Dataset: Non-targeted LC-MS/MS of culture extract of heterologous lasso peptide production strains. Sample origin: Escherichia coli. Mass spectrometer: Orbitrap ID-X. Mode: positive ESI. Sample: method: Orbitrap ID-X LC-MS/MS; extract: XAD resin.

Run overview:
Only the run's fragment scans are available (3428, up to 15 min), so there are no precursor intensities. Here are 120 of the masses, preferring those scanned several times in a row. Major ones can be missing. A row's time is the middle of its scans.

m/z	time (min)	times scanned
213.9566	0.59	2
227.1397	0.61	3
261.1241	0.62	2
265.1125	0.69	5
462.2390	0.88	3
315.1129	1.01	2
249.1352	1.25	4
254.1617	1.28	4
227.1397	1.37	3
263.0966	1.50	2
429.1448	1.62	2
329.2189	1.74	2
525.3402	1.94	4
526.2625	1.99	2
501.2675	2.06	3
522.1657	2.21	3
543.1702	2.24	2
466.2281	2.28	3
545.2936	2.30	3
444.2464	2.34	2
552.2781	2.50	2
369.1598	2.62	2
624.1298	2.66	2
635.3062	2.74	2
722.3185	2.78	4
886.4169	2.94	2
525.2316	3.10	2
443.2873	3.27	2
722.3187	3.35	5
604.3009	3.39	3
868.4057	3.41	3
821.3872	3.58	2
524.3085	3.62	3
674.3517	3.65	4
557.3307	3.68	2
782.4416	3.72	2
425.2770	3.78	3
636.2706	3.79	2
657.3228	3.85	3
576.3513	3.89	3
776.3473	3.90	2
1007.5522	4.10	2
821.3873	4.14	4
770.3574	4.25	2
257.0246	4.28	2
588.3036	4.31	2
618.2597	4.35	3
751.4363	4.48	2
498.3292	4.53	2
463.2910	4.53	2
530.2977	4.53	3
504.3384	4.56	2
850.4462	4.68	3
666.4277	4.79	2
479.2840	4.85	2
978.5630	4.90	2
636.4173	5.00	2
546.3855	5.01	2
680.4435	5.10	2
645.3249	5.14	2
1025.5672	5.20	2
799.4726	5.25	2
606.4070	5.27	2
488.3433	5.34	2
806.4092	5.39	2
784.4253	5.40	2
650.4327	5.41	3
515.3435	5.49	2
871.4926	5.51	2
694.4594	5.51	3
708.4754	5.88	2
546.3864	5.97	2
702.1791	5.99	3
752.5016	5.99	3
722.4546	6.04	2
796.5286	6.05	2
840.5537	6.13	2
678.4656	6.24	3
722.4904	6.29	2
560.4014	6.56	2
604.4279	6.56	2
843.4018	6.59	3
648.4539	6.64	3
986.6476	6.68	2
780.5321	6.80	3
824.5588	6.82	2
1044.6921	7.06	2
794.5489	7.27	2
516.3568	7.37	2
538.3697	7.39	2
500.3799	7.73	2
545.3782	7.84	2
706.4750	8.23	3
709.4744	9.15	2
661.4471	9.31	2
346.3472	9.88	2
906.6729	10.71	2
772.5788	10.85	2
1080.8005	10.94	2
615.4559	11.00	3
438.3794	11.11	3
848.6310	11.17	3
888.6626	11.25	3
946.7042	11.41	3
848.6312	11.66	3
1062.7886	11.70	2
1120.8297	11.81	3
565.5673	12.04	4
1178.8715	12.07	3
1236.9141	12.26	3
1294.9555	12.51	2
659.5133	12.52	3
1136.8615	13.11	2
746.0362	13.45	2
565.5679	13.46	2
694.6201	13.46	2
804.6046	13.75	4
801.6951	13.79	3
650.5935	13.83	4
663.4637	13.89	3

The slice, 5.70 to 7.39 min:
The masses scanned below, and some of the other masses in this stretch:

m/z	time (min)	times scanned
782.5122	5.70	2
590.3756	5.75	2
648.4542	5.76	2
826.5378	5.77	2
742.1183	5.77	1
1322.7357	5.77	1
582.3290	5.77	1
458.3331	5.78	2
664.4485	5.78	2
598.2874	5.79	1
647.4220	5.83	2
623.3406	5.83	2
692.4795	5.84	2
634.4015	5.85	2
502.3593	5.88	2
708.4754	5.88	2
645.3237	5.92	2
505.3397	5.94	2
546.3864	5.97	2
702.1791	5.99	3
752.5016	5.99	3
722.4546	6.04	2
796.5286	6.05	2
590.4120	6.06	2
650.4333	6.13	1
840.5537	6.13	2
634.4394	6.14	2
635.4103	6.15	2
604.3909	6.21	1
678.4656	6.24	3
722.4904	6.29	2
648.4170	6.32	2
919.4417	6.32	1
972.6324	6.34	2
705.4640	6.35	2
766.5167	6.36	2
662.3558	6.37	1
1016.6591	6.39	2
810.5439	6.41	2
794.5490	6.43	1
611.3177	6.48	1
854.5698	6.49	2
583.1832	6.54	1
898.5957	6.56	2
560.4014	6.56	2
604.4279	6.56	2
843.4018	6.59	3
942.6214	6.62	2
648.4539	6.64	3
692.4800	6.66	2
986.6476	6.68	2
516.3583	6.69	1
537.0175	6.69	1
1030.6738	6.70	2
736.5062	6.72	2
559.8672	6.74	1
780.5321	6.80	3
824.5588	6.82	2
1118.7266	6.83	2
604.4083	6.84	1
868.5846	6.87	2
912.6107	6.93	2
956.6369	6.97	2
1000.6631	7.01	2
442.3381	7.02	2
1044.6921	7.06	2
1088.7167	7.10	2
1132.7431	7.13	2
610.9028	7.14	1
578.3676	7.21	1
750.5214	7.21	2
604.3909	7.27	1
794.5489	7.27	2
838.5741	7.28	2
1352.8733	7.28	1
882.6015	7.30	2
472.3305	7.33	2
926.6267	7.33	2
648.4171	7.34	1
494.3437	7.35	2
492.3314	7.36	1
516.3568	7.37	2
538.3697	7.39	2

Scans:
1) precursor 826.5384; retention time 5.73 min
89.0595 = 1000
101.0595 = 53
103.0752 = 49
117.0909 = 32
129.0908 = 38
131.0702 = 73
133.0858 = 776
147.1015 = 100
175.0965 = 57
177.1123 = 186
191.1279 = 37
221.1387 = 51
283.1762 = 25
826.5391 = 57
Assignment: Ion C37H80NO18+, likely [M+NH4]+ of C37H76O18; structure open. Likely class: Organooxygen compounds.
Peak formulas, by exact mass:
  89.0595 = C4H9O2+
  101.0595 = C5H9O2+
  103.0752 = C5H11O2+
  131.0702 = C6H11O3+
  147.1015 = C7H15O3+
  175.0965 = C8H15O4+
  177.1123 = C8H17O4+
  221.1387 = C10H21O5+
  826.5391 = precursor

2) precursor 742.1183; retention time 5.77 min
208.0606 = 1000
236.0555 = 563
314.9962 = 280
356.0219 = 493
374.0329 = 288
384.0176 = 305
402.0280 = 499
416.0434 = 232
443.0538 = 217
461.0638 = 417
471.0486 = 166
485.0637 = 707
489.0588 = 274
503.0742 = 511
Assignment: Candidate ion formulas, none certain: C33H29NO17P+ 0.42.

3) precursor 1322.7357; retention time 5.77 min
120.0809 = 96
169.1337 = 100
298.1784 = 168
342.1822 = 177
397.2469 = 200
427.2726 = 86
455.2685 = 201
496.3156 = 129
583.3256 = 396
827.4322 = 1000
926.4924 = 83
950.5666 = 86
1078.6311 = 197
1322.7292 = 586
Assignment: Small ions: 169.1337 C9H17N2O+, 120.0809 C8H10N+.

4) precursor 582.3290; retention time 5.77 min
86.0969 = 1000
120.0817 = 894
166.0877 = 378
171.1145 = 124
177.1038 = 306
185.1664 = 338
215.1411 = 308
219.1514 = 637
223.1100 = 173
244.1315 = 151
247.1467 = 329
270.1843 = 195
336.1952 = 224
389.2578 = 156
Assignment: Ion C29H45N5NaO6+, likely [M+Na]+ of C29H45N5O6; structure open. Likely class: Polypeptides. This ion alone may not settle the call.
Peak formulas, by exact mass:
  86.0969 = C5H12N+
  120.0817 = C8H10N+
  215.1411 = C13H20NaO+
  223.1100 = C14H16NaO+
  244.1315 = C13H19NNaO2+
  336.1952 = C22H26NO2+

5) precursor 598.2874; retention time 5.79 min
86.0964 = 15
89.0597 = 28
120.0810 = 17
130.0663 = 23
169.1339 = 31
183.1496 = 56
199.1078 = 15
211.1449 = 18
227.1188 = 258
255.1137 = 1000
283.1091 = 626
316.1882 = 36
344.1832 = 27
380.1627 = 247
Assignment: Ion C30H40N5O8+, likely [M+H]+ of C30H39N5O8; structure open.
Peak formulas, by exact mass:
  183.1496 = C10H19N2O+
  227.1188 = C14H15N2O+
  255.1137 = C15H15N2O2+
  380.1627 = C23H24O5+•

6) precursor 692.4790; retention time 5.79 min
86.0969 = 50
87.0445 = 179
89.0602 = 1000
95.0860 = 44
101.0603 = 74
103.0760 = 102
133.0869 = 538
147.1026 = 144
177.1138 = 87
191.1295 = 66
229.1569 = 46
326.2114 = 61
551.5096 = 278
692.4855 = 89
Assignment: Ion C32H70NO14+, likely [M+NH4]+ of C32H66O14; structure open.
Peak formulas, by exact mass:
  87.0445 = C4H7O2+
  89.0602 = C4H9O2+
  95.0860 = C7H11+
  101.0603 = C5H9O2+
  103.0760 = C5H11O2+
  147.1026 = C7H15O3+
  326.2114 = C21H28NO2+
  692.4855 = precursor

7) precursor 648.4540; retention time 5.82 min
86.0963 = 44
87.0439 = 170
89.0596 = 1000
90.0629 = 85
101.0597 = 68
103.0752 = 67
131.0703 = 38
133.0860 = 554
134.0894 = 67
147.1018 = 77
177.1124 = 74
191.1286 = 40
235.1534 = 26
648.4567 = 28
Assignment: Ion C30H66NO13+, likely [M+NH4]+ of C30H62O13; structure open.
Peak formulas, by exact mass:
  87.0439 = C4H7O2+
  89.0596 = C4H9O2+
  101.0597 = C5H9O2+
  103.0752 = C5H11O2+
  147.1018 = C7H15O3+
  177.1124 = C8H17O4+
  191.1286 = C9H19O4+
  648.4567 = precursor
Structure candidates for C30H62O13 [M+NH4]+, most likely first:
  CC(CO)OCC(C)OCC(C)OCC(C)OCC(C)OCC(C)OCCOCCOCCOCCOCCOCCO (in silico): 0.10
  CCCCCCOCCOCCOCCOCCOCCOCCOCCOCCOCCOCCOCCOCCO: 0.03
  other: 0.87

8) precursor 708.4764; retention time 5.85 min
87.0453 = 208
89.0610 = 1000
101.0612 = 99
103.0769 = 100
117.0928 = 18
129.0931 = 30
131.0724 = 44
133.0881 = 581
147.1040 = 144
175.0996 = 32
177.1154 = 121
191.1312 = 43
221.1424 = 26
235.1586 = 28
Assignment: Ion formula probably C32H70NO15+. This ion alone may not settle the call.

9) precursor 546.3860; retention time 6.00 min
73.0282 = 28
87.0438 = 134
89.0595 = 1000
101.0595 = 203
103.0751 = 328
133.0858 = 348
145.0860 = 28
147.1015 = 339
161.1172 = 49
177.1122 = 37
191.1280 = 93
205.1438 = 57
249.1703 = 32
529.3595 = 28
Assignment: Ion C25H56NO11+, likely [M+NH4]+ of C25H52O11; structure open.
Peak formulas, by exact mass:
  87.0438 = C4H7O2+
  89.0595 = C4H9O2+
  101.0595 = C5H9O2+
  103.0751 = C5H11O2+
  147.1015 = C7H15O3+
  161.1172 = C8H17O3+
  191.1280 = C9H19O4+
  205.1438 = C10H21O4+

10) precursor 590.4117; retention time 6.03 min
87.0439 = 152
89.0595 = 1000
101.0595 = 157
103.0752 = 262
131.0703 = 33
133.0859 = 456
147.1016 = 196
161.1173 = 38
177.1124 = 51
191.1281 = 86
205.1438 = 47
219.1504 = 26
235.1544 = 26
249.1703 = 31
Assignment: Ion C27H60NO12+, likely [M+NH4]+ of C27H56O12; structure open. Likely class: Organooxygen compounds.
Peak formulas, by exact mass:
  87.0439 = C4H7O2+
  89.0595 = C4H9O2+
  101.0595 = C5H9O2+
  103.0752 = C5H11O2+
  147.1016 = C7H15O3+
  177.1124 = C8H17O4+
  191.1281 = C9H19O4+
  205.1438 = C10H21O4+

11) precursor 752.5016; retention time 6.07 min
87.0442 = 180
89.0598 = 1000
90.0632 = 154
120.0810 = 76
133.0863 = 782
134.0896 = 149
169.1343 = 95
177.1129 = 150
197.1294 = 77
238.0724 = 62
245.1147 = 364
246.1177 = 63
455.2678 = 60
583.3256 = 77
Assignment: Small ions: 169.1343 C9H17N2O+, 120.0810 C8H10N+, 89.0598 C4H9O2+, 87.0442 C4H7O2+.

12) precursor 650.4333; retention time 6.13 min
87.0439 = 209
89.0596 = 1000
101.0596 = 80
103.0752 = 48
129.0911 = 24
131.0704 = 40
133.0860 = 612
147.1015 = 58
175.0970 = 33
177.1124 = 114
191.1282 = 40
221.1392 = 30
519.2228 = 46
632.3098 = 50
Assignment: Ion C29H64NO14+, likely [M+NH4]+ of C29H60O14; structure open.
Peak formulas, by exact mass:
  87.0439 = C4H7O2+
  89.0596 = C4H9O2+
  101.0596 = C5H9O2+
  103.0752 = C5H11O2+
  147.1015 = C7H15O3+
  177.1124 = C8H17O4+
  191.1282 = C9H19O4+

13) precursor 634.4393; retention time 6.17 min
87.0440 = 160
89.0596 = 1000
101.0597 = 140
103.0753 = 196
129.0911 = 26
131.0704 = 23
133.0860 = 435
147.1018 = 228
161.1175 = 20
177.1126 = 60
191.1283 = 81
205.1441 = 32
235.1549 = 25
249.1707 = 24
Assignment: Ion C29H64NO13+, likely [M+NH4]+ of C29H60O13; structure open.
Peak formulas, by exact mass:
  87.0440 = C4H7O2+
  89.0596 = C4H9O2+
  101.0597 = C5H9O2+
  103.0753 = C5H11O2+
  147.1018 = C7H15O3+
  177.1126 = C8H17O4+
  191.1283 = C9H19O4+
Structure candidates for C29H60O13 [M+NH4]+, most likely first:
  CCCCOCCOCCOCCOCCOCCOCCOCCOCCOCCOCCOCCOCCOC: 0.14
  other: 0.86

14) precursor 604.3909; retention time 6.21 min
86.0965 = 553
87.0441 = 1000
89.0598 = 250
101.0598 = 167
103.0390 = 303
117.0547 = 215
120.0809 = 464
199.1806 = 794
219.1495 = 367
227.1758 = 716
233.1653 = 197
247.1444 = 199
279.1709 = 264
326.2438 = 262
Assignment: Ion formula C27H58NO13+; adduct and structure open. This scan alone may not settle the call.
Peak formulas, by exact mass:
  87.0441 = C4H7O2+
  89.0598 = C4H9O2+
  101.0598 = C5H9O2+
  103.0390 = C4H7O3+
  117.0547 = C5H9O3+

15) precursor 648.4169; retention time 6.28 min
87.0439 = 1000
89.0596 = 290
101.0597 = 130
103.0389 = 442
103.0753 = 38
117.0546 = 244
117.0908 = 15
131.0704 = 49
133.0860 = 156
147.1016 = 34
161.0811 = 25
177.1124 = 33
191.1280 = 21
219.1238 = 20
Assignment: Ion C29H62NO14+, likely [M+NH4]+ of C29H58O14; structure open. Likely class: Carboxylic acids and derivatives.
Peak formulas, by exact mass:
  87.0439 = C4H7O2+
  89.0596 = C4H9O2+
  101.0597 = C5H9O2+
  103.0389 = C4H7O3+
  117.0546 = C5H9O3+
  131.0704 = C6H11O3+
Structure candidates for C29H58O14 [M+NH4]+, most likely first:
  COCCOCCOCCOCCOCCOCCOCCOCCOCCOCCOCCOCC(=O)OC(C)(C)C: 0.18
  COC(=O)CCOCCOCCOCCOCCOCCOCCOCCOCCOCCOCCOCCOC(C)C: 0.10
  other: 0.72

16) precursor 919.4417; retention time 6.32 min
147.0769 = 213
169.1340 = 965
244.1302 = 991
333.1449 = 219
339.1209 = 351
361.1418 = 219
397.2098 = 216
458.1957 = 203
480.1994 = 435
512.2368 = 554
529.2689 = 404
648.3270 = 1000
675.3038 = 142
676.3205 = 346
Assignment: Small ions: 169.1340 C9H17N2O+, 147.0769 C5H11N2O3+.

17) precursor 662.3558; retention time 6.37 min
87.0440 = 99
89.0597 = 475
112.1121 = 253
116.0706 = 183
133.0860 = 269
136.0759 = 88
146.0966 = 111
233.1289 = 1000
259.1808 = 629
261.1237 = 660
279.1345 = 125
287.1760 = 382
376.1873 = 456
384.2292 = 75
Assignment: Ion formula probably C36H48N5O7+.
Peak formulas, by exact mass:
  87.0440 = C4H7O2+
  112.1121 = C7H14N+
  116.0706 = C5H10NO2+
  136.0759 = C8H10NO+
  146.0966 = C10H12N+
  233.1289 = C13H17N2O2+
  259.1808 = C16H23N2O+
  261.1237 = C14H17N2O3+
  279.1345 = C14H19N2O4+
  287.1760 = C17H23N2O2+
  376.1873 = C19H26N3O5+
  384.2292 = C22H30N3O3+

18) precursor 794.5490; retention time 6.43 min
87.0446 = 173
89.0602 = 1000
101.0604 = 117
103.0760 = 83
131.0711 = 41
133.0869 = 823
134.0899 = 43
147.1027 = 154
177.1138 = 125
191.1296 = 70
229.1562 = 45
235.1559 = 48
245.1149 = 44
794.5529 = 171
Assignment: Small ions: 103.0760 C5H11O2+, 101.0604 C5H9O2+, 89.0602 C4H9O2+, 87.0446 C4H7O2+.

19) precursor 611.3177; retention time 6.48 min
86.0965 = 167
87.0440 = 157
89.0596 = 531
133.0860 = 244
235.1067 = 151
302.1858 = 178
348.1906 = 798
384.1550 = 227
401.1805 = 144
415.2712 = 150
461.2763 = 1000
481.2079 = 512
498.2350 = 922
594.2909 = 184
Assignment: Ion formula probably C29H44N6NaO7+.
Peak formulas, by exact mass:
  86.0965 = C5H12N+
  87.0440 = C4H7O2+
  235.1067 = C10H13N5O2+•
  302.1858 = C17H24N3O2+
  384.1550 = C20H22N3O5+
  594.2909 = C29H41N5NaO7+

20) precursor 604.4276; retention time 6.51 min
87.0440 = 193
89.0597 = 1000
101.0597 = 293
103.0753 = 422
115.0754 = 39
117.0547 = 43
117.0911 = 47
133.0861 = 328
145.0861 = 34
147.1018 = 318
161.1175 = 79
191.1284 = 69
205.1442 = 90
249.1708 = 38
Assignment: Ion C28H62NO12+, likely [M+NH4]+ of C28H58O12; structure open.
Peak formulas, by exact mass:
  87.0440 = C4H7O2+
  89.0597 = C4H9O2+
  101.0597 = C5H9O2+
  103.0753 = C5H11O2+
  117.0547 = C5H9O3+
  117.0911 = C6H13O2+
  147.1018 = C7H15O3+
  161.1175 = C8H17O3+
  191.1284 = C9H19O4+
  205.1442 = C10H21O4+

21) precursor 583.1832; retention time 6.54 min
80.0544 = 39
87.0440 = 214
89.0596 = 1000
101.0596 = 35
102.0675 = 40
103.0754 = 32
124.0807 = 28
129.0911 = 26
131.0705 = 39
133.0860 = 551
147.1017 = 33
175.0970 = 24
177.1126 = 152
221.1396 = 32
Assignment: Small ions: 89.0596 C4H9O2+, 87.0440 C4H7O2+. Candidate ion formulas, none certain: C30H31O12+ 0.48.

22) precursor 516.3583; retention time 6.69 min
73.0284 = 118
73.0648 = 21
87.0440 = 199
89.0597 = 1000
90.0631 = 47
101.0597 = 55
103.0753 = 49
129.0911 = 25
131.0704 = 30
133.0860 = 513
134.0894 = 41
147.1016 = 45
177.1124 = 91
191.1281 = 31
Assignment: Small ions: 101.0597 C5H9O2+, 89.0597 C4H9O2+, 87.0440 C4H7O2+, 73.0284 C3H5O2+.

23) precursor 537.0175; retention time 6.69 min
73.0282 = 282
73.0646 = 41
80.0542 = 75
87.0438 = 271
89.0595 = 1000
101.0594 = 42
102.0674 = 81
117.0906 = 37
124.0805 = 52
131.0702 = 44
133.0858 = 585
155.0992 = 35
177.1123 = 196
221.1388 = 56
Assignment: Small ions: 89.0595 C4H9O2+, 87.0438 C4H7O2+, 73.0282 C3H5O2+.

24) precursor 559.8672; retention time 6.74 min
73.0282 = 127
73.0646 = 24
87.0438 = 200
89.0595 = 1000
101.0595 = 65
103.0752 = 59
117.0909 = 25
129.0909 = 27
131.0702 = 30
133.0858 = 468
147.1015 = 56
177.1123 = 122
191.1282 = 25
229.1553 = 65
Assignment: Small ions: 147.1015 C7H15O3+, 103.0752 C5H11O2+, 101.0595 C5H9O2+, 89.0595 C4H9O2+, 87.0438 C4H7O2+, 73.0282 C3H5O2+.

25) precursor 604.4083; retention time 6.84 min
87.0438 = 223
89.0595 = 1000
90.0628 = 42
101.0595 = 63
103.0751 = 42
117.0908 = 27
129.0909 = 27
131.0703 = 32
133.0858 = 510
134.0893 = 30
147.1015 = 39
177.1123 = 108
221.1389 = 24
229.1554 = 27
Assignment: Small ions: 101.0595 C5H9O2+, 89.0595 C4H9O2+, 87.0438 C4H7O2+. Candidate ion formulas, none certain: C31H58NO10+ 0.16.

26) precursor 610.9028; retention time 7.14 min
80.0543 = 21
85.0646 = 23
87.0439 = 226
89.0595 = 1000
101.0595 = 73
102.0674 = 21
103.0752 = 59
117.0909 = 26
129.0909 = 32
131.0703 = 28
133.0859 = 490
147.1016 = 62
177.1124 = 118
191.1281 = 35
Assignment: Small ions: 147.1016 C7H15O3+, 103.0752 C5H11O2+, 101.0595 C5H9O2+, 89.0595 C4H9O2+, 87.0439 C4H7O2+.

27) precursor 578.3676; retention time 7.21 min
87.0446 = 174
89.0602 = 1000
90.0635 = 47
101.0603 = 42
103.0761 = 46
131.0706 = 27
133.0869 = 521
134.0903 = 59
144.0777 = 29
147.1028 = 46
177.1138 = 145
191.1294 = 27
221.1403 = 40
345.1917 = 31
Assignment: Small ions: 89.0602 C4H9O2+, 87.0446 C4H7O2+.

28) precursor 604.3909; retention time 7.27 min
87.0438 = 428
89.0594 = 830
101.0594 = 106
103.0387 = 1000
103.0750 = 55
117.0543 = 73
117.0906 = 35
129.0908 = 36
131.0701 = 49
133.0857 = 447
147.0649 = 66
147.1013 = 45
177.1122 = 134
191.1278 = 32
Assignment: Ion C27H58NO13+, likely [M+NH4]+ of C27H54O13; structure open. Likely class: Carboxylic acids and derivatives.
Peak formulas, by exact mass:
  87.0438 = C4H7O2+
  89.0594 = C4H9O2+
  101.0594 = C5H9O2+
  103.0387 = C4H7O3+
  103.0750 = C5H11O2+
  117.0543 = C5H9O3+
  131.0701 = C6H11O3+
  147.0649 = C6H11O4+
  147.1013 = C7H15O3+
  177.1122 = C8H17O4+
Structure candidates for C27H54O13 [M+NH4]+, most likely first:
  COCCOCCOCCOCCOCCOCCOCCOCCOCCOCCOCC(=O)OC(C)(C)C: 0.10
  other: 0.90

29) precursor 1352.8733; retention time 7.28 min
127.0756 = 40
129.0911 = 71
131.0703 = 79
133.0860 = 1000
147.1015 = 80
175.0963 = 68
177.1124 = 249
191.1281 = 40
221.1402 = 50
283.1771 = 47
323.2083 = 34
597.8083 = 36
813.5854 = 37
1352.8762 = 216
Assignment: Small ions: 147.1015 C7H15O3+, 131.0703 C6H11O3+, 129.0911 C7H13O2+.

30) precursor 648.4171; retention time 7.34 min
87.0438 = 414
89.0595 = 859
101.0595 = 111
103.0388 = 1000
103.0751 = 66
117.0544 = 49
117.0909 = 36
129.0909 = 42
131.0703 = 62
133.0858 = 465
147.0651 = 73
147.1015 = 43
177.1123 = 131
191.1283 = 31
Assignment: Ion C29H62NO14+, likely [M+NH4]+ of C29H58O14; structure open.
Peak formulas, by exact mass:
  87.0438 = C4H7O2+
  89.0595 = C4H9O2+
  101.0595 = C5H9O2+
  103.0388 = C4H7O3+
  103.0751 = C5H11O2+
  117.0544 = C5H9O3+
  129.0909 = C7H13O2+
  131.0703 = C6H11O3+
  147.0651 = C6H11O4+
  147.1015 = C7H15O3+
  177.1123 = C8H17O4+
Structure candidates for C29H58O14 [M+NH4]+, most likely first:
  COCCOCCOCCOCCOCCOCCOCCOCCOCCOCCOCCOCC(=O)OC(C)(C)C: 0.18
  COC(=O)CCOCCOCCOCCOCCOCCOCCOCCOCCOCCOCCOCCOC(C)C: 0.10
  other: 0.72

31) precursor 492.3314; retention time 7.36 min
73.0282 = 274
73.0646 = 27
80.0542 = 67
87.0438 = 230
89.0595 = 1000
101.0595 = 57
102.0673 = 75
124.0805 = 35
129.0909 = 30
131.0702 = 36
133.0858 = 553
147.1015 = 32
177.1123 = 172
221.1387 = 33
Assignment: Small ions: 101.0595 C5H9O2+, 89.0595 C4H9O2+, 87.0438 C4H7O2+, 73.0282 C3H5O2+. Candidate ion formulas, none certain: C28H46NO6+ 0.27.

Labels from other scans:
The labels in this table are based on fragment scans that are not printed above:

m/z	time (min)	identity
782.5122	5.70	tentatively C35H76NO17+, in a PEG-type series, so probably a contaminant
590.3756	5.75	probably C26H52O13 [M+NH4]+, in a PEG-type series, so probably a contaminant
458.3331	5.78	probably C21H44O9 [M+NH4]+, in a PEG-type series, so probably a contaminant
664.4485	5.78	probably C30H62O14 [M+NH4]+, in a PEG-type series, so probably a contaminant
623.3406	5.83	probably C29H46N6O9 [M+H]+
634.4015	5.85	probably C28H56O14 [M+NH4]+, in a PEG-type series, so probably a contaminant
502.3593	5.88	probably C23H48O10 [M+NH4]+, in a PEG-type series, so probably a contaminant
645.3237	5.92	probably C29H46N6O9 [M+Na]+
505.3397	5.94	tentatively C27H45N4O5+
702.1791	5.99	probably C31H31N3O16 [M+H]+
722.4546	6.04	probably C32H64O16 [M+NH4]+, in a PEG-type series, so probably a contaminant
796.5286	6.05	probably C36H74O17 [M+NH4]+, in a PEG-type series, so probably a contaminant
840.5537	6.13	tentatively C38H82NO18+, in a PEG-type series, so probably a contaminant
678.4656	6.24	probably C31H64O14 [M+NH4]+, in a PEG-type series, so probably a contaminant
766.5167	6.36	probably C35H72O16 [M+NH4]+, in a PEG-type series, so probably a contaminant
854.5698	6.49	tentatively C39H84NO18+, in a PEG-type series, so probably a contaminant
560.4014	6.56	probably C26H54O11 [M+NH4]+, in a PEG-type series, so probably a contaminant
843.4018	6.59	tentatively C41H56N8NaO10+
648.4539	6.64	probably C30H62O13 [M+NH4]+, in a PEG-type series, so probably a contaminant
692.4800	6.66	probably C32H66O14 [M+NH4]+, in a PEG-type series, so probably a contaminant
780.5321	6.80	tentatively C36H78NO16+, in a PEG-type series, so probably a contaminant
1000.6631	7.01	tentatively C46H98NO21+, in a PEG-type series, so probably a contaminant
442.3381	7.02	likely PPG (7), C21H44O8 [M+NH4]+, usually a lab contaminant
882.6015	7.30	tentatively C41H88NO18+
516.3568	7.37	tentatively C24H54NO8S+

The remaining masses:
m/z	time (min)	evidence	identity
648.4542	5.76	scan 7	probably C30H62O13 [M+NH4]+
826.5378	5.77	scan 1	probably C37H76O18 [M+NH4]+, in a PEG-type series, so probably a contaminant
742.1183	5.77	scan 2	unknown
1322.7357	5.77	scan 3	unknown
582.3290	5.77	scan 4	probably C29H45N5O6 [M+Na]+
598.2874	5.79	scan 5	probably C30H39N5O8 [M+H]+
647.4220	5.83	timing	probably [M+H]+ of the molecule that gives 664.4485 (C30H62O14), in a PEG-type series, so probably a contaminant
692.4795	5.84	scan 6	probably C32H66O14 [M+NH4]+
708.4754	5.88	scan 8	tentatively C32H70NO15+, in a PEG-type series, so probably a contaminant
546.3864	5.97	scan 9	probably C25H52O11 [M+NH4]+, in a PEG-type series, so probably a contaminant
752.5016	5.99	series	likely a PEG-type polymer or detergent, in a series with steps of C2H4O
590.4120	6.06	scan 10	probably C27H56O12 [M+NH4]+, in a PEG-type series, so probably a contaminant
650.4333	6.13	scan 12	probably C29H60O14 [M+NH4]+
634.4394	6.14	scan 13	probably C29H60O13 [M+NH4]+, in a PEG-type series, so probably a contaminant
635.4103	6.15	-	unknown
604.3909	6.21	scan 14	probably C27H58NO13+, in a PEG-type series, so probably a contaminant
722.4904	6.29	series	likely a PEG-type polymer or detergent, in a series with steps of C2H4O
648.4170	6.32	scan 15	probably C29H58O14 [M+NH4]+, in a PEG-type series, so probably a contaminant
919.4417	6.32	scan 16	unknown
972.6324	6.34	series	likely a PEG-type polymer or detergent, in a series with steps of C2H4O
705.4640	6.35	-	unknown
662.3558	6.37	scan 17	tentatively C36H48N5O7+
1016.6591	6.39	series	likely a PEG-type polymer or detergent, in a series with steps of C2H4O
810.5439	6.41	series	likely a PEG-type polymer or detergent, in a series with steps of C2H4O
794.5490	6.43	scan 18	unknown
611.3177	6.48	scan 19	tentatively C29H44N6NaO7+
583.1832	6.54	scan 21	unknown
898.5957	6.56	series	likely a PEG-type polymer or detergent, in a series with steps of C2H4O
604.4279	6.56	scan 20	probably C28H58O12 [M+NH4]+, in a PEG-type series, so probably a contaminant
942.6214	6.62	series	likely a PEG-type polymer or detergent, in a series with steps of C2H4O
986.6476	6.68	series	likely a PEG-type polymer or detergent, in a series with steps of C2H4O
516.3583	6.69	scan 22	unknown
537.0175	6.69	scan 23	unknown
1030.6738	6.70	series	likely a PEG-type polymer or detergent, in a series with steps of C2H4O
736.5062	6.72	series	likely a PEG-type polymer or detergent, in a series with steps of C2H4O
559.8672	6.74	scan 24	unknown
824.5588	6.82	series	likely a PEG-type polymer or detergent, in a series with steps of C2H4O
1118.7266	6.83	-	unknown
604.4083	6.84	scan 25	unknown
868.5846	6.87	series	likely a PEG-type polymer or detergent, in a series with steps of C2H4O
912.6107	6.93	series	likely a PEG-type polymer or detergent, in a series with steps of C2H4O
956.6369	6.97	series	likely a PEG-type polymer or detergent, in a series with steps of C2H4O
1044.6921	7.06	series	likely a PEG-type polymer or detergent, in a series with steps of C2H4O
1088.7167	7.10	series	likely a PEG-type polymer or detergent, in a series with steps of C2H4O
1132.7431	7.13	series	likely a PEG-type polymer or detergent, in a series with steps of C2H4O
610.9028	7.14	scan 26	unknown
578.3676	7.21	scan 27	unknown
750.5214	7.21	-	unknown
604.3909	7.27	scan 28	probably C27H54O13 [M+NH4]+
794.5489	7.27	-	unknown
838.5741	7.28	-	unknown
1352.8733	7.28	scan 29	unknown
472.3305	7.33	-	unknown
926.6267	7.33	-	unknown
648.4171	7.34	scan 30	probably C29H58O14 [M+NH4]+
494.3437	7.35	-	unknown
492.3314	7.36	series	likely a PEG-type polymer or detergent, in a series with steps of C2H4O
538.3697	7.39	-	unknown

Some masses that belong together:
- At 5.78 min, 2 masses probably come from one molecule, C30H62O14, in a PEG-type series, so probably a contaminant: 664.4485 [M+NH4]+ and 647.4220 [M+H]+.